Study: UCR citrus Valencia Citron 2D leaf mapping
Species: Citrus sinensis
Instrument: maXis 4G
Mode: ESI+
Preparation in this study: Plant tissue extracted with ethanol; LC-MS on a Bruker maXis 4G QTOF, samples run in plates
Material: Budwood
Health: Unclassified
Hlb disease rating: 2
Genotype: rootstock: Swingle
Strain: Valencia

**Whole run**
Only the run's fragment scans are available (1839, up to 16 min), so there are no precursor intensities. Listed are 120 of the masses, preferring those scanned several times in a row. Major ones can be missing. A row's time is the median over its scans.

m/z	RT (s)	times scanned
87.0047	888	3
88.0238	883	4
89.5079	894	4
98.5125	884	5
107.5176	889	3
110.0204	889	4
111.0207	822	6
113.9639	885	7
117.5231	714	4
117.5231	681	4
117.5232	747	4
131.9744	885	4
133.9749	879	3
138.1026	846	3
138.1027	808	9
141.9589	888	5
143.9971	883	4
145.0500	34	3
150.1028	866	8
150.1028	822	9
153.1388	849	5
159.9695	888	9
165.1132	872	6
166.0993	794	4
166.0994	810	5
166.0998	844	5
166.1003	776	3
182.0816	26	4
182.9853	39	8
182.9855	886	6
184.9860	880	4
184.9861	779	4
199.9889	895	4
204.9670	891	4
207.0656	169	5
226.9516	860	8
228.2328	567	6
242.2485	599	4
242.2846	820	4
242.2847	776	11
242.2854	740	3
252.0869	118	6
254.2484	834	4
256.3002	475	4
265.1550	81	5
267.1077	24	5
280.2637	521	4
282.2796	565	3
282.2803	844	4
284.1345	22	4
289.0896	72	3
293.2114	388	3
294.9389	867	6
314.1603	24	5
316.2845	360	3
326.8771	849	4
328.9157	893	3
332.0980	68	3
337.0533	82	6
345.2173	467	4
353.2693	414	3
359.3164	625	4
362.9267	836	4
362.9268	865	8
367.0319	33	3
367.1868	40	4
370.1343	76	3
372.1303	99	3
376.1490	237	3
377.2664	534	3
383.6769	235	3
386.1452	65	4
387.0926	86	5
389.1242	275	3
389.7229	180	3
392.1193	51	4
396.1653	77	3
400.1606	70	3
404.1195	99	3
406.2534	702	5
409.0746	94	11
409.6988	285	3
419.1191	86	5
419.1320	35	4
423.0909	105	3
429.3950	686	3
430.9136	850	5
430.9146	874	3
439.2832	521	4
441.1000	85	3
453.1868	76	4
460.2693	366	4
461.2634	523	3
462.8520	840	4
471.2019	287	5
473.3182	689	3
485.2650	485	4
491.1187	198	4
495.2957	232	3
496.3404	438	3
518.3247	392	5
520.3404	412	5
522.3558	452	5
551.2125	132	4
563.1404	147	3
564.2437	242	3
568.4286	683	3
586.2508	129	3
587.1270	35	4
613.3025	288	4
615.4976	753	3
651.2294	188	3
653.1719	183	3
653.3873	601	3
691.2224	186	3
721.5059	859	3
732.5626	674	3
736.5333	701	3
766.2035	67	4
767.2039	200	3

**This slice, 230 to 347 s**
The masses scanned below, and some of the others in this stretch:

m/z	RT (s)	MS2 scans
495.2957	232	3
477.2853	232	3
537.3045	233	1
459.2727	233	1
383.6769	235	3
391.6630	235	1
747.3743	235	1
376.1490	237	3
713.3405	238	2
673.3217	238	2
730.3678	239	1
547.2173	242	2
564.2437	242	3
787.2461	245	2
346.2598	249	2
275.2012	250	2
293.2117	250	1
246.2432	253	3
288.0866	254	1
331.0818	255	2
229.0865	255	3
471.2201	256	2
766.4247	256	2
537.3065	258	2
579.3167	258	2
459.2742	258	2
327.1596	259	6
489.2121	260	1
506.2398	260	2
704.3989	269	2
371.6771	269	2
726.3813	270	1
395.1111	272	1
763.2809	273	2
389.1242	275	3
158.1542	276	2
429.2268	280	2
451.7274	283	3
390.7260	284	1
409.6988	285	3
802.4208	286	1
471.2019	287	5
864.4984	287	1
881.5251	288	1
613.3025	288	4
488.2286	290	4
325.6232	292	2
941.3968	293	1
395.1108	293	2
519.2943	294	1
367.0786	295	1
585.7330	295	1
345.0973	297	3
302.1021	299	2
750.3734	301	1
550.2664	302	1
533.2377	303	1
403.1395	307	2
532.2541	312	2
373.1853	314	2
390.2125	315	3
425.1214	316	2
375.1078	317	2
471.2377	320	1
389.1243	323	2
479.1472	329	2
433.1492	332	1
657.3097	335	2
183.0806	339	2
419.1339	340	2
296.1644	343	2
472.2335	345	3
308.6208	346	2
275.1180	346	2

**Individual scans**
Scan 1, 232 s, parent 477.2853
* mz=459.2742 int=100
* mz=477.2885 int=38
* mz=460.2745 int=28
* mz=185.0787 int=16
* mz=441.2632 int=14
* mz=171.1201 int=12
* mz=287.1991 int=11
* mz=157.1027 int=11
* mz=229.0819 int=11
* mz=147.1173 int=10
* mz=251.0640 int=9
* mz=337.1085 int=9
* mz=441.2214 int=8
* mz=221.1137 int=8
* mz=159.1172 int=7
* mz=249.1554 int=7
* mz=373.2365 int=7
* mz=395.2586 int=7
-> Composition C27H41O7+; not identified further.
Annotated peaks: 147.1173 = C11H15+; 159.1172 = C12H15+; 373.2365 = C23H33O4+ loss of C4H8O3; 395.2586 = C26H35O3+; 441.2632 = C27H37O5+ loss of 2 H2O; 459.2742 = C27H39O6+ loss of H2O; 477.2885 = C27H41O7+ precursor

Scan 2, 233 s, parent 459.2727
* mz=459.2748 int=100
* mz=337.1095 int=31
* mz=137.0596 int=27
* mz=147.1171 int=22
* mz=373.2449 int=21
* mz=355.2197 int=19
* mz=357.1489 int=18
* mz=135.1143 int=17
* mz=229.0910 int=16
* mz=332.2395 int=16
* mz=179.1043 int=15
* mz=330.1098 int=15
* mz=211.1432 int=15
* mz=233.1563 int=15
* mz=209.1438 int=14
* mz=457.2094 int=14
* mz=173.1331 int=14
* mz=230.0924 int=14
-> Best ion formula, uncertain: C27H39O6+. Another ion of the same compound would help confirm this. Some main peaks are unassigned, so the spectrum may be mixed.

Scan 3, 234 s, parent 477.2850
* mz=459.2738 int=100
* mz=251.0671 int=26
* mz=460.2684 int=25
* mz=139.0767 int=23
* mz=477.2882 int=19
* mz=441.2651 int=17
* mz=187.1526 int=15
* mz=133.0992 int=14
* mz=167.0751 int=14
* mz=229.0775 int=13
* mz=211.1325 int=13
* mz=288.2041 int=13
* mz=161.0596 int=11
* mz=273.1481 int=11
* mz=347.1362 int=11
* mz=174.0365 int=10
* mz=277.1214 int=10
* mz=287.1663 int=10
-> Best ion formula, uncertain: C27H41O7+.

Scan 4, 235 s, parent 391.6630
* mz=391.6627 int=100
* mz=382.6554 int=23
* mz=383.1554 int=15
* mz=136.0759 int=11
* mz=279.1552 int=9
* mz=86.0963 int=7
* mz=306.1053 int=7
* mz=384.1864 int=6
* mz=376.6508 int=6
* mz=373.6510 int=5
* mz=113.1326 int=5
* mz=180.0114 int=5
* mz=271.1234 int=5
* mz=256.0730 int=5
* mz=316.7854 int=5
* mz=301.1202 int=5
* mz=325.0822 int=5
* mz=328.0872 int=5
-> Small ions: 136.0759 C8H10NO+, 113.1326 C8H17+, 86.0963 C5H12N+. Possible markers: 136.0759 (tyrosine immonium), 86.0963 (leucine or isoleucine immonium). Formula: undetermined. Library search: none.

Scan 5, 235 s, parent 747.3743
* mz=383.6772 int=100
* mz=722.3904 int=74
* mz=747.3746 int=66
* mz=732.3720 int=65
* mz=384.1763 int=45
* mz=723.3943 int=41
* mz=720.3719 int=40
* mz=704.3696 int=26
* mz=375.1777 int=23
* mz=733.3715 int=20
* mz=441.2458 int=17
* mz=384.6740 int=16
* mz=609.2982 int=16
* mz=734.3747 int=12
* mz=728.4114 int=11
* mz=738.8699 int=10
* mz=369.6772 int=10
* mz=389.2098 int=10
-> Losses from the precursor: HNCO to 704.3696. Formula: undetermined. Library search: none.

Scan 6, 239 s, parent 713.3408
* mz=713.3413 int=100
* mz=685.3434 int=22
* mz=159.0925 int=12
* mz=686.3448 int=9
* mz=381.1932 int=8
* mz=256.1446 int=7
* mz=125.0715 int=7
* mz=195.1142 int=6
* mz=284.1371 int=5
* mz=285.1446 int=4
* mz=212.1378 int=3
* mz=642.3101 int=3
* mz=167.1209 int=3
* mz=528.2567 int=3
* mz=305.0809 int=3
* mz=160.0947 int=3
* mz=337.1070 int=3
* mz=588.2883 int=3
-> C37H45N8O7+; most likely C37H44N8O7 as [M+H]+. No structure assigned. Class: Carboxylic acids and derivatives.
Annotated peaks: 125.0715 = C6H9N2O+; 159.0925 = C10H11N2+; 212.1378 = C8H16N6O+•; 256.1446 = C15H18N3O+; 284.1371 = C13H20N2O5+•; 285.1446 = C13H21N2O5+; 305.0809 = C19H13O4+; 337.1070 = C20H17O5+; 381.1932 = C21H25N4O3+; 528.2567 = C25H34N7O6+ loss of C12H11NO; 713.3413 = C37H45N8O7+ precursor
Ranked candidates for C37H44N8O7 [M+H]+: CC1NC(=O)CNC(=O)CNC(=O)C(Cc2ccccc2)NC(=O)C(Cc2c[nH]c3ccccc23)NC(=O)C2CCCN2C(=O)C2CCCN2C1=O (in silico): 0.21; none of these: 0.79

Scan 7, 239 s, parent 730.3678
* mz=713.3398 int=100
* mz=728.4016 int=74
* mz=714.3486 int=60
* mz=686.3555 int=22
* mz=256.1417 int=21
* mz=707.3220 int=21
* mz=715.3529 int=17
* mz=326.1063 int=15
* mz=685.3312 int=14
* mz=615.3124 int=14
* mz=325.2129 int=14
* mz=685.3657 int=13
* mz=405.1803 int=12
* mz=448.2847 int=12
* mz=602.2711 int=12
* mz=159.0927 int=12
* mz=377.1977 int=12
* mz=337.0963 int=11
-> Comes out with scan 6, and together they fit one molecule, C37H44N8O7, as [M+H]+ there and [M+NH4]+ here. That would make the ion C37H48N9O7+.
Annotated peaks: 159.0927 = C10H11N2+; 326.1063 = C21H14N2O2+•; 448.2847 = C29H38NO3+; 602.2711 = C31H36N7O6+ loss of C6H12N2O; 615.3124 = C28H41N9O7+•; 686.3555 = C36H46N8O6+•; 713.3398 = C37H45N8O7+ loss of NH3; 714.3486 = C37H46N8O7+•

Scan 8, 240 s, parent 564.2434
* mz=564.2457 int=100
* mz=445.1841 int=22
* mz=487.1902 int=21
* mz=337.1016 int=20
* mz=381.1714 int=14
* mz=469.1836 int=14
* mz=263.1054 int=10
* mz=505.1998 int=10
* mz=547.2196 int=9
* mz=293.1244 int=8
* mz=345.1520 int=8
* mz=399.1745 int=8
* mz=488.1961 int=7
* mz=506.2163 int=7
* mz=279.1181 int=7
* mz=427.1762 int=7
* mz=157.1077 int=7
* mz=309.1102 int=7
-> Formula: undetermined. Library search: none.

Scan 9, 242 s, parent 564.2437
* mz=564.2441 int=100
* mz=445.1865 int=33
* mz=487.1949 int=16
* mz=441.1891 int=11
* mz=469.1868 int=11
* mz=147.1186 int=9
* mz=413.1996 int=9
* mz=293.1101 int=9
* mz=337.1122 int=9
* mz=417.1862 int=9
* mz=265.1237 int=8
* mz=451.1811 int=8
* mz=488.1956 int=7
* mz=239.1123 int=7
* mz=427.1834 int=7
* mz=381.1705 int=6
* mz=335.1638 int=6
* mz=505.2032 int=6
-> Best ion formula, uncertain: C28H38NO11+.

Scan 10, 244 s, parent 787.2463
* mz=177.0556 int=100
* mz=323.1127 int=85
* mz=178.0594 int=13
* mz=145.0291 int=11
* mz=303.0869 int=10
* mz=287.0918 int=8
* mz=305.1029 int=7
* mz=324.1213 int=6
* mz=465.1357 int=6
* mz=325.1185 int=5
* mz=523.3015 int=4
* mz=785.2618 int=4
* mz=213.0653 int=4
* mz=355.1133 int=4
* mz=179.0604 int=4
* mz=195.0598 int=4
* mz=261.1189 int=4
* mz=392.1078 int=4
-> C38H43O18+; most likely C38H42O18 as [M+H]+. No structure assigned. Class: Flavonoids.
Annotated peaks: 145.0291 = C9H5O2+; 177.0556 = C10H9O3+; 287.0918 = C16H15O5+; 303.0869 = C16H15O6+; 305.1029 = C16H17O6+; 323.1127 = C16H19O7+

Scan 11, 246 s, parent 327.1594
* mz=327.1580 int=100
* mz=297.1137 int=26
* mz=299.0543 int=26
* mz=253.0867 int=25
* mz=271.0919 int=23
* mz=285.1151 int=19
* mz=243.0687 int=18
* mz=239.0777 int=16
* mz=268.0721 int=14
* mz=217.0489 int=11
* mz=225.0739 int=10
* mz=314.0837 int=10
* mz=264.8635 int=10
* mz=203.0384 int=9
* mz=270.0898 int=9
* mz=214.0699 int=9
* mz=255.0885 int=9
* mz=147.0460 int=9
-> C20H23O4+; most likely C20H22O4 as [M+H]+. No structure assigned.

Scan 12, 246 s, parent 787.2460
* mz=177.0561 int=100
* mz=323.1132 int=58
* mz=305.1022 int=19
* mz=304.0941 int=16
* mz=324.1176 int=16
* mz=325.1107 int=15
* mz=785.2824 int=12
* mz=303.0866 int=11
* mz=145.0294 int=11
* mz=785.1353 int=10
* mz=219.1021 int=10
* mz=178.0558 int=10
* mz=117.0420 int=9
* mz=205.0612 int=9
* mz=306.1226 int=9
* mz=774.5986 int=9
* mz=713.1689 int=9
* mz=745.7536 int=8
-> Best ion formula, uncertain: C38H43O18+.

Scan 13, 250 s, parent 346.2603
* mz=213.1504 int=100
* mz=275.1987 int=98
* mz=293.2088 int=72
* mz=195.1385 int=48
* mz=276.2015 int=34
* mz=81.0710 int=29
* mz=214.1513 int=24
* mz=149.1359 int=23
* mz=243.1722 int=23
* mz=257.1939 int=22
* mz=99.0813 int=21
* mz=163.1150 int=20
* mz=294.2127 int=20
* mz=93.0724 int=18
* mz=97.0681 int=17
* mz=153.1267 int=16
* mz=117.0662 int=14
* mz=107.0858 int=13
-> Composition C18H36NO5+; not identified further. A better scan would help confirm this.

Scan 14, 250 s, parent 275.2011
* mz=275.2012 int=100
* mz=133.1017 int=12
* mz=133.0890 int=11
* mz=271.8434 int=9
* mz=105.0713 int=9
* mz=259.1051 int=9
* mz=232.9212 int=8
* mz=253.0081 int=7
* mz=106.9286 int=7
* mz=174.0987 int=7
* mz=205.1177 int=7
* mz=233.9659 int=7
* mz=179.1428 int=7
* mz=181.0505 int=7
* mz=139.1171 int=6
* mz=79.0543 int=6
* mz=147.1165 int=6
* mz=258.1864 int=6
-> C18H27O2+; most likely C18H26O2 as [M+H]+. No structure assigned.

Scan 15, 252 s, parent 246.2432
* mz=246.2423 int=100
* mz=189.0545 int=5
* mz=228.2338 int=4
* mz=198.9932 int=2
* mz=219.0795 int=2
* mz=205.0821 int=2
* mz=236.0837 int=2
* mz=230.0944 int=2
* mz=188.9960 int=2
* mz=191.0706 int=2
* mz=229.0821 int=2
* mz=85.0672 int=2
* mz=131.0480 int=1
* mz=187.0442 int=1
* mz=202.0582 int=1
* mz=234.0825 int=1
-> Best ion formula, uncertain: C14H32NO2+. A better scan would help confirm this.

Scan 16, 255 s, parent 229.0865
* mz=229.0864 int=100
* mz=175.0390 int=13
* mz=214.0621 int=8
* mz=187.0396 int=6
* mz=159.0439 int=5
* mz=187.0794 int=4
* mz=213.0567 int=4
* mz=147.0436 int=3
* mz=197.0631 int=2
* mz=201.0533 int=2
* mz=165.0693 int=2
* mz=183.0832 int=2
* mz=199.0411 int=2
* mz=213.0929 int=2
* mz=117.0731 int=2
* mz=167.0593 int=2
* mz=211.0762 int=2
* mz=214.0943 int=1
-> C14H13O3+; most likely C14H12O3 as [M+H]+. No structure assigned. A better scan would help confirm this.
Annotated peaks: 147.0436 = C9H7O2+ loss of C5H6O; 159.0439 = C10H7O2+ loss of C4H6O; 165.0693 = C13H9+ loss of CH2O2 + H2O; 175.0390 = C10H7O3+ loss of C4H6; 187.0396 = C11H7O3+ loss of C3H6; 211.0762 = C14H11O2+ loss of H2O; 214.0621 = C13H10O3+•; 229.0864 = C14H13O3+ precursor
Ranked candidates: Marmesin, CC(C)(O)C1Cc2cc3ccc(=O)oc3cc2O1 as [M+H-H2O]+: 0.06; 2-prop-1-en-2-yl-2,3-dihydrofuro[2,3-g]chromen-6-one, C=C(C)C1Cc2cc3oc(=O)ccc3cc2O1 as [M+H]+: 0.06; angenomalin, C=C(C)C1Cc2c(ccc3ccc(=O)oc23)O1 as [M+H]+: 0.05; none of these: 0.83

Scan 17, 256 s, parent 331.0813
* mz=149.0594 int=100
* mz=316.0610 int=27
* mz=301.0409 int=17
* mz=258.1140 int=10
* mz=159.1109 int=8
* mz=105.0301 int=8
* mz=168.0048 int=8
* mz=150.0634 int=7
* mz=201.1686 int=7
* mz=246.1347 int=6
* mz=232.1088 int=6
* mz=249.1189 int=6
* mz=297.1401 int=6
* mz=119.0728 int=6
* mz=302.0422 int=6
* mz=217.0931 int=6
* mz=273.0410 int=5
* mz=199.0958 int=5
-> Best ion formula, uncertain: C17H15O7+.
Annotated peaks: 149.0594 = C9H9O2+ loss of C8H6O5

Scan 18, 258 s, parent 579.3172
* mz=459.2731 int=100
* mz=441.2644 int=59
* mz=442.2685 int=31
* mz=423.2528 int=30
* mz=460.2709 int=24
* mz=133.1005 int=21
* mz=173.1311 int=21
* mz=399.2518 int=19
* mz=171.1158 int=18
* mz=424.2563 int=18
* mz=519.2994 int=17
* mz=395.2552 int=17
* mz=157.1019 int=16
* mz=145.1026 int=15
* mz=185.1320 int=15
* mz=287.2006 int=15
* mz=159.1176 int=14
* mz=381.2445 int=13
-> Composition C31H47O10+; not identified further.
Annotated peaks: 133.1005 = C10H13+; 157.1019 = C12H13+; 159.1176 = C12H15+; 185.1320 = C14H17+; 287.2006 = C19H27O2+; 441.2644 = C27H37O5+ loss of C4H10O5; 459.2731 = C27H39O6+ loss of C4H8O4

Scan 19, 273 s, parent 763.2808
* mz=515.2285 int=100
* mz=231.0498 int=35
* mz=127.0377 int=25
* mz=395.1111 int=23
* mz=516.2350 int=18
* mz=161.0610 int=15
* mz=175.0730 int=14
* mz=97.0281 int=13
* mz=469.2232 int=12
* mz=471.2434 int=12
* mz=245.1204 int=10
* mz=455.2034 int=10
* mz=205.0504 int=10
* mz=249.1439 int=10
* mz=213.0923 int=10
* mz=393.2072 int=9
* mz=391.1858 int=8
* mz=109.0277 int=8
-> Small ions: 97.0281 C5H5O2+. Formula: undetermined. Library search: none.

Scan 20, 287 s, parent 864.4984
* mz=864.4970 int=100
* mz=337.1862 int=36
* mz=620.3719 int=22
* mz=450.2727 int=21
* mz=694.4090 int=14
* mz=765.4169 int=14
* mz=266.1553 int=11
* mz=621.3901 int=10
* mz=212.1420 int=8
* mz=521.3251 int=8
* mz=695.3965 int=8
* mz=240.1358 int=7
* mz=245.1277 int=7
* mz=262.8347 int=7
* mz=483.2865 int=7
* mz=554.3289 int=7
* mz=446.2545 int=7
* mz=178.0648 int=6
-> Formula: undetermined. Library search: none.

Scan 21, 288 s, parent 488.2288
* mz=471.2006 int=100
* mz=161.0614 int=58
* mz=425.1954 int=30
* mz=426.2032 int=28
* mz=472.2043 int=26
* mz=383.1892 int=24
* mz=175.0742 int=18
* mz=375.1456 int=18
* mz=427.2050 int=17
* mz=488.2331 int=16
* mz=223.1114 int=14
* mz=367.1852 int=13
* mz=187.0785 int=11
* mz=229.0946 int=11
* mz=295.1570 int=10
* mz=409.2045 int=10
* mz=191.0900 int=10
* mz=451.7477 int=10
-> Tentatively Limonin, CC1(C)OC2CC(=O)OCC23C1CC(=O)C1(C)C3CCC2(C)C(c3ccoc3)OC(=O)C3OC321 (C26H30O8, [M+NH4]+). Class: Steroids and steroid derivatives.
Annotated peaks: 223.1114 = C16H15O+; 229.0946 = C10H15NO5+•; 295.1570 = C19H21NO2+•; 375.1456 = C20H23O7+ loss of C6H11NO; 425.1954 = C25H29O6+ loss of CH5NO2; 426.2032 = C25H30O6+•; 471.2006 = C26H31O8+ loss of NH3; 488.2331 = C26H34NO8+ precursor
Ranked candidates for C26H30O8 [M+NH4]+: Limonin, CC1(C)OC2CC(=O)OCC23C1CC(=O)C1(C)C3CCC2(C)C(c3ccoc3)OC(=O)C3OC321: 0.58; CC12COC3C1C(C)(C=CC(=O)O2)C1CCC2(C)C(c4ccoc4)OC(=O)C4OC42C1(C)C3O: 0.03; none of these: 0.39

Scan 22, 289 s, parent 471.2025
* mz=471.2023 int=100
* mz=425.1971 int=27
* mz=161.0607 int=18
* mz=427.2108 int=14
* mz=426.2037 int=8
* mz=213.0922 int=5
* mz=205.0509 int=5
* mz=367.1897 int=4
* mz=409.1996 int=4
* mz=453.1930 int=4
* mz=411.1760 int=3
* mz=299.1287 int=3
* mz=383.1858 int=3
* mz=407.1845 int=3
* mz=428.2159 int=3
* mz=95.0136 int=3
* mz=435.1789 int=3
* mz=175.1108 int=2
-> Elutes with scan 21, and together they fit one molecule, C26H30O8, as [M+NH4]+ there and [M+H]+ here. So this ion is probably C26H31O8+.
Annotated peaks: 95.0136 = C5H3O2+; 161.0607 = C10H9O2+; 213.0922 = C14H13O2+; 299.1287 = C18H19O4+ loss of C8H12O4; 367.1897 = C23H27O4+ loss of C3H4O4; 383.1858 = C23H27O5+ loss of C3H4O3; 407.1845 = C25H27O5+ loss of CH2O2 + H2O; 425.1971 = C25H29O6+ loss of CH2O2; 426.2037 = C25H30O6+•; 427.2108 = C25H31O6+ loss of CO2; 471.2023 = C26H31O8+ precursor

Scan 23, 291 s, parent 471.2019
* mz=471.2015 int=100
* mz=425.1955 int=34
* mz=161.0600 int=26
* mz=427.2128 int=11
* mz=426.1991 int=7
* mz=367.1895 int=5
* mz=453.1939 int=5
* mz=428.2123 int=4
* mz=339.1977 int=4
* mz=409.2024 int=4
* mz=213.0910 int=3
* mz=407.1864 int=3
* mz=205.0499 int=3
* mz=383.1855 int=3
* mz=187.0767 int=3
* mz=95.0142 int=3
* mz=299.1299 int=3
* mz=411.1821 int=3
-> Appears at about the same time as scan 21, and together they fit one molecule, C26H30O8, as [M+NH4]+ there and [M+H]+ here. Limonin, CC1(C)OC2CC(=O)OCC23C1CC(=O)C1(C)C3CCC2(C)C(c3ccoc3)OC(=O)C3OC321 or a close isomer (C26H30O8, [M+H]+).
Annotated peaks: 161.0600 = C10H9O2+; 205.0499 = C11H9O4+; 213.0910 = C14H13O2+; 383.1855 = C23H27O5+ loss of C3H4O3; 407.1864 = C25H27O5+ loss of CH2O2 + H2O; 409.2024 = C25H29O5+ loss of CH2O3; 411.1821 = C24H27O6+ loss of C2H4O2; 425.1955 = C25H29O6+ loss of CH2O2; 427.2128 = C25H31O6+ loss of CO2; 471.2015 = C26H31O8+ precursor
Ranked candidates for C26H30O8 [M+H]+: Limonin, CC1(C)OC2CC(=O)OCC23C1CC(=O)C1(C)C3CCC2(C)C(c3ccoc3)OC(=O)C3OC321: 0.48; none of these: 0.52

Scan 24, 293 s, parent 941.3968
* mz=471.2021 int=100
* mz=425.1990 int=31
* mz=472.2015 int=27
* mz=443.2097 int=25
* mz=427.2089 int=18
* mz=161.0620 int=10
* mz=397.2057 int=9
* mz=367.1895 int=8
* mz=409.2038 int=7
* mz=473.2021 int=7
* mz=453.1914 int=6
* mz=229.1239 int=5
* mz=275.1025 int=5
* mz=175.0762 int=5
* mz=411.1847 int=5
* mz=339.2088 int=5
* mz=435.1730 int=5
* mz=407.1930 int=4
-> Comes out with scan 21, and the two masses fit one molecule, C26H30O8, as [M+NH4]+ there and [2M+H]+ here. That would make the ion C52H61O16+.

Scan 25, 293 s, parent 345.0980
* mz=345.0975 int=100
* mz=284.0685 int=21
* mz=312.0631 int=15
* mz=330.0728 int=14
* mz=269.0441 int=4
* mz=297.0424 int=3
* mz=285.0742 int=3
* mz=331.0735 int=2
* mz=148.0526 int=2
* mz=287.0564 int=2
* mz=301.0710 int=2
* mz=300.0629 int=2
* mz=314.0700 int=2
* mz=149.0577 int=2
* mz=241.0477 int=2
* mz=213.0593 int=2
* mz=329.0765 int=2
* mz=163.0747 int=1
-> C18H17O7+; most likely C18H16O7 as [M+H]+. No structure assigned.
Annotated peaks: 148.0526 = C9H8O2+•; 163.0747 = C10H11O2+ loss of C8H6O5; 269.0441 = C15H9O5+ loss of C3H8O2; 284.0685 = C16H12O5+•; 287.0564 = C15H11O6+ loss of C3H6O; 301.0710 = C16H13O6+ loss of C2H4O; 312.0631 = C17H12O6+•; 330.0728 = C17H14O7+•; 345.0975 = C18H17O7+ precursor
Ranked candidates for C18H16O7 [M+H]+: Cirsilineol, COc1cc(-c2cc(=O)c3c(O)c(OC)c(OC)cc3o2)ccc1O: 0.50; Eupatorin, COc1ccc(-c2cc(=O)c3c(O)c(OC)c(OC)cc3o2)cc1O: 0.31; none of these: 0.19

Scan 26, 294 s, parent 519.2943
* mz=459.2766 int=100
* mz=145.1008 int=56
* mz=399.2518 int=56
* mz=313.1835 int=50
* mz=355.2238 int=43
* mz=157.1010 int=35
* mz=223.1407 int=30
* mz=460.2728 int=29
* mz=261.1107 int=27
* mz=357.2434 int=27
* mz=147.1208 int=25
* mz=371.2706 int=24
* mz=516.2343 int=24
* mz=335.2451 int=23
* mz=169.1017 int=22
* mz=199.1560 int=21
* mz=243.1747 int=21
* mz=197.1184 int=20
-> Small ions: 169.1017 C13H13+, 157.1010 C12H13+. Formula: undetermined. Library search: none.

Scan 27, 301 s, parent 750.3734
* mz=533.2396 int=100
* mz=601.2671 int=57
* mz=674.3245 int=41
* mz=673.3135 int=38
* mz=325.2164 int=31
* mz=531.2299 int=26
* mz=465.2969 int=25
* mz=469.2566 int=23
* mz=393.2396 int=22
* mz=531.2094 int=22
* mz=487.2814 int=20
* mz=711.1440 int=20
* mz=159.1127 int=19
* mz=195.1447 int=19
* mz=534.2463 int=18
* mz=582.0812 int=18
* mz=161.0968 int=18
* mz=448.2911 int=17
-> Small ions: 159.1127 C7H15N2O2+. Formula: undetermined. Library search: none.

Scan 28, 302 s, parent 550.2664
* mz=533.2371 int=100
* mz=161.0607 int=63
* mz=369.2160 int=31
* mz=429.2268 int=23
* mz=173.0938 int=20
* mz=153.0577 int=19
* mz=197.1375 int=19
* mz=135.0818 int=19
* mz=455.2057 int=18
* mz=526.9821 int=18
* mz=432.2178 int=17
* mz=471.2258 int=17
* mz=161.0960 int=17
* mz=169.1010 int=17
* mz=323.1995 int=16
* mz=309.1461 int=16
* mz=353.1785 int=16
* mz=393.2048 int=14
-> Best ion formula, uncertain: C28H40NO10+. A better scan would help confirm this.
Annotated peaks: 153.0577 = C11H7N+•; 161.0607 = C10H9O2+; 161.0960 = C11H13O+; 169.1010 = C13H13+; 353.1785 = C25H23NO+•; 369.2160 = C19H31NO6+•; 429.2268 = C25H33O6+ loss of C3H7NO4; 432.2178 = C27H30NO4+; 455.2057 = C26H31O7+; 471.2258 = C26H33NO7+•; 533.2371 = C28H37O10+ loss of NH3

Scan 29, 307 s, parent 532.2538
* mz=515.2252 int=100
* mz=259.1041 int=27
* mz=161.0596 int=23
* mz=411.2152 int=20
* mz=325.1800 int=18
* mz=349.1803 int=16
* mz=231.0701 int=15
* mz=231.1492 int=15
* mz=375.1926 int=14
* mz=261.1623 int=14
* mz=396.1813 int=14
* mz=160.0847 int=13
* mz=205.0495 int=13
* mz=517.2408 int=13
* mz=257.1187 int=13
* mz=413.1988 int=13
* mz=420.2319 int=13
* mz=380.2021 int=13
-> Best ion formula, uncertain: C28H38NO9+. A better scan would help confirm this.

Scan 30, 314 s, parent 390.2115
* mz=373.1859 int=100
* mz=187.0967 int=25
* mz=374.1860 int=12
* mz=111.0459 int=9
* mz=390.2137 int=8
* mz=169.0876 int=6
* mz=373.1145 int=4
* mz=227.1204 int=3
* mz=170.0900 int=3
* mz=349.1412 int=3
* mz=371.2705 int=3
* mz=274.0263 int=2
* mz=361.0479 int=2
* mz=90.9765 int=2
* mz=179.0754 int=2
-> C18H32NO8+; most likely C18H28O8 as [M+NH4]+. No structure assigned. A better scan would help confirm this.
Annotated peaks: 187.0967 = C9H15O4+; 373.1859 = C18H29O8+ loss of NH3; 390.2137 = C18H32NO8+ precursor

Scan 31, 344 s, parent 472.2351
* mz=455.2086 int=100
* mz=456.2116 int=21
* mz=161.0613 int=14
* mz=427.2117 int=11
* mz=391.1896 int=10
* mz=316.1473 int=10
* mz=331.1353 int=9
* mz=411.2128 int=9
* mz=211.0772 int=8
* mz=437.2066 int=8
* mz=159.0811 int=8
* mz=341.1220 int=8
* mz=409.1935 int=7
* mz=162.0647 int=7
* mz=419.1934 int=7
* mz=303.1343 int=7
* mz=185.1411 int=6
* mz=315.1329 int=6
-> C27H29N5O3, seen as [M+H]+; assigned to Zanubrutinib, C=CC(=O)N1CCC(C2CCNc3c(C(N)=O)c(-c4ccc(Oc5ccccc5)cc4)nn32)CC1. Class: Benzene and substituted derivatives.
Annotated peaks: 159.0811 = C11H11O+; 455.2086 = C27H27N4O3+ loss of NH3
Ranked candidates for C27H29N5O3 [M+H]+: Zanubrutinib, C=CC(=O)N1CCC(C2CCNc3c(C(N)=O)c(-c4ccc(Oc5ccccc5)cc4)nn32)CC1: 1.00; none of these: 0.00

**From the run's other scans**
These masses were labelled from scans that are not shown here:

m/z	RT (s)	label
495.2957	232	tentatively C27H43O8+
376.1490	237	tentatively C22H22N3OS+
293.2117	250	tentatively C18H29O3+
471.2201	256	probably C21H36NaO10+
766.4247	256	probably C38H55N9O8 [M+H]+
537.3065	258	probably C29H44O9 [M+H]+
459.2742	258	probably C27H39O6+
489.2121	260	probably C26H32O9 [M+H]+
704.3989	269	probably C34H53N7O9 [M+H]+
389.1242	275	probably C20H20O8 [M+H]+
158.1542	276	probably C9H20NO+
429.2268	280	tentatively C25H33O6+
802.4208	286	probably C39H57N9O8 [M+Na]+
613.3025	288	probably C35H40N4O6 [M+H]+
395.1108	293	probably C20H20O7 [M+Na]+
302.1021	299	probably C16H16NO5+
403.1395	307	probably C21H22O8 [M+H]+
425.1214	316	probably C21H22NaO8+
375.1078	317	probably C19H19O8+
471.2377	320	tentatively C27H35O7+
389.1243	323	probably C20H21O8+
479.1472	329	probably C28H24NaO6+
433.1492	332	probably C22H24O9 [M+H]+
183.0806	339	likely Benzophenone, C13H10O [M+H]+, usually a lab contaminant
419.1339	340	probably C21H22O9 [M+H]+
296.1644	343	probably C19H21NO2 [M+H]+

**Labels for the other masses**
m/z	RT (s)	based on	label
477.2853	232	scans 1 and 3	C27H41O7+
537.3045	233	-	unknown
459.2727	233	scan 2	tentatively C27H39O6+ (the spectrum may be mixed)
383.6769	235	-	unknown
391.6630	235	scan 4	unknown
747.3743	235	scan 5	unknown
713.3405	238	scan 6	probably C37H44N8O7 [M+H]+
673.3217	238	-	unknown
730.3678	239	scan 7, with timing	probably [M+NH4]+ of the molecule that gives 713.3405 (C37H44N8O7)
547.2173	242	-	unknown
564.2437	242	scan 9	tentatively C28H38NO11+
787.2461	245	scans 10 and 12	probably C38H42O18 [M+H]+
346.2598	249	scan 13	probably C18H36NO5+
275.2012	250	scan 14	probably C18H26O2 [M+H]+
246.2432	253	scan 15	tentatively C14H32NO2+
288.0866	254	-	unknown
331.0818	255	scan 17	tentatively C17H15O7+
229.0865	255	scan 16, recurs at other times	probably C14H12O3 [M+H]+ (perhaps background, or a peak's tail)
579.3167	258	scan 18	C31H47O10+
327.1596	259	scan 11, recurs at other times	probably C20H22O4 [M+H]+ (perhaps background, or a peak's tail)
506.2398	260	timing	probably [M+NH4]+ of the molecule that gives 489.2121 (C26H32O9)
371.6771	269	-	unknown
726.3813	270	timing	probably [M+Na]+ of the molecule that gives 704.3989 (C34H53N7O9)
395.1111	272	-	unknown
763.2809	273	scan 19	unknown
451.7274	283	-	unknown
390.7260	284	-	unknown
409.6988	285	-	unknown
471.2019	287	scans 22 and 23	Limonin or an isomer, C26H30O8 [M+H]+
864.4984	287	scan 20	unknown
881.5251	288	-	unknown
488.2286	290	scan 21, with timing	probably [M+NH4]+ of the molecule that gives 471.2019 (Limonin or an isomer)
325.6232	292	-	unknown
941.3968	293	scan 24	probably C52H61O16+
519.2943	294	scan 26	unknown
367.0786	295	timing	probably [M+Na]+ of the molecule that gives 345.0973 (C18H16O7)
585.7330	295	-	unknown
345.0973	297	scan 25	probably C18H16O7 [M+H]+
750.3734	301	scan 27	unknown
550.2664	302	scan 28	tentatively C28H40NO10+
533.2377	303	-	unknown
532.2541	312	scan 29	tentatively C28H38NO9+
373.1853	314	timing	probably [M+H]+ of the molecule that gives 390.2125 (C18H28O8)
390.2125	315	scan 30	probably C18H28O8 [M+NH4]+
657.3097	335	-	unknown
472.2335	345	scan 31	Zanubrutinib, C27H29N5O3 [M+H]+
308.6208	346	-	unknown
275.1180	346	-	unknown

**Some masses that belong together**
- At 238 s, 2 masses probably come from one molecule, C37H44N8O7: 713.3405 [M+H]+ and 730.3678 [M+NH4]+.
- At 260 s, 2 masses probably come from one molecule, C26H32O9: 489.2121 [M+H]+ and 506.2398 [M+NH4]+.
- At 269 s, 2 masses probably come from one molecule, C34H53N7O9: 704.3989 [M+H]+ and 726.3813 [M+Na]+.
- At 287 s, 2 masses probably come from one molecule, Limonin or an isomer (C26H30O8): 471.2019 [M+H]+ and 488.2286 [M+NH4]+.
- At 297 s, 2 masses probably come from one molecule, C18H16O7: 345.0973 [M+H]+ and 367.0786 [M+Na]+.
- At 315 s, 2 masses probably come from one molecule, C18H28O8: 390.2125 [M+NH4]+ and 373.1853 [M+H]+.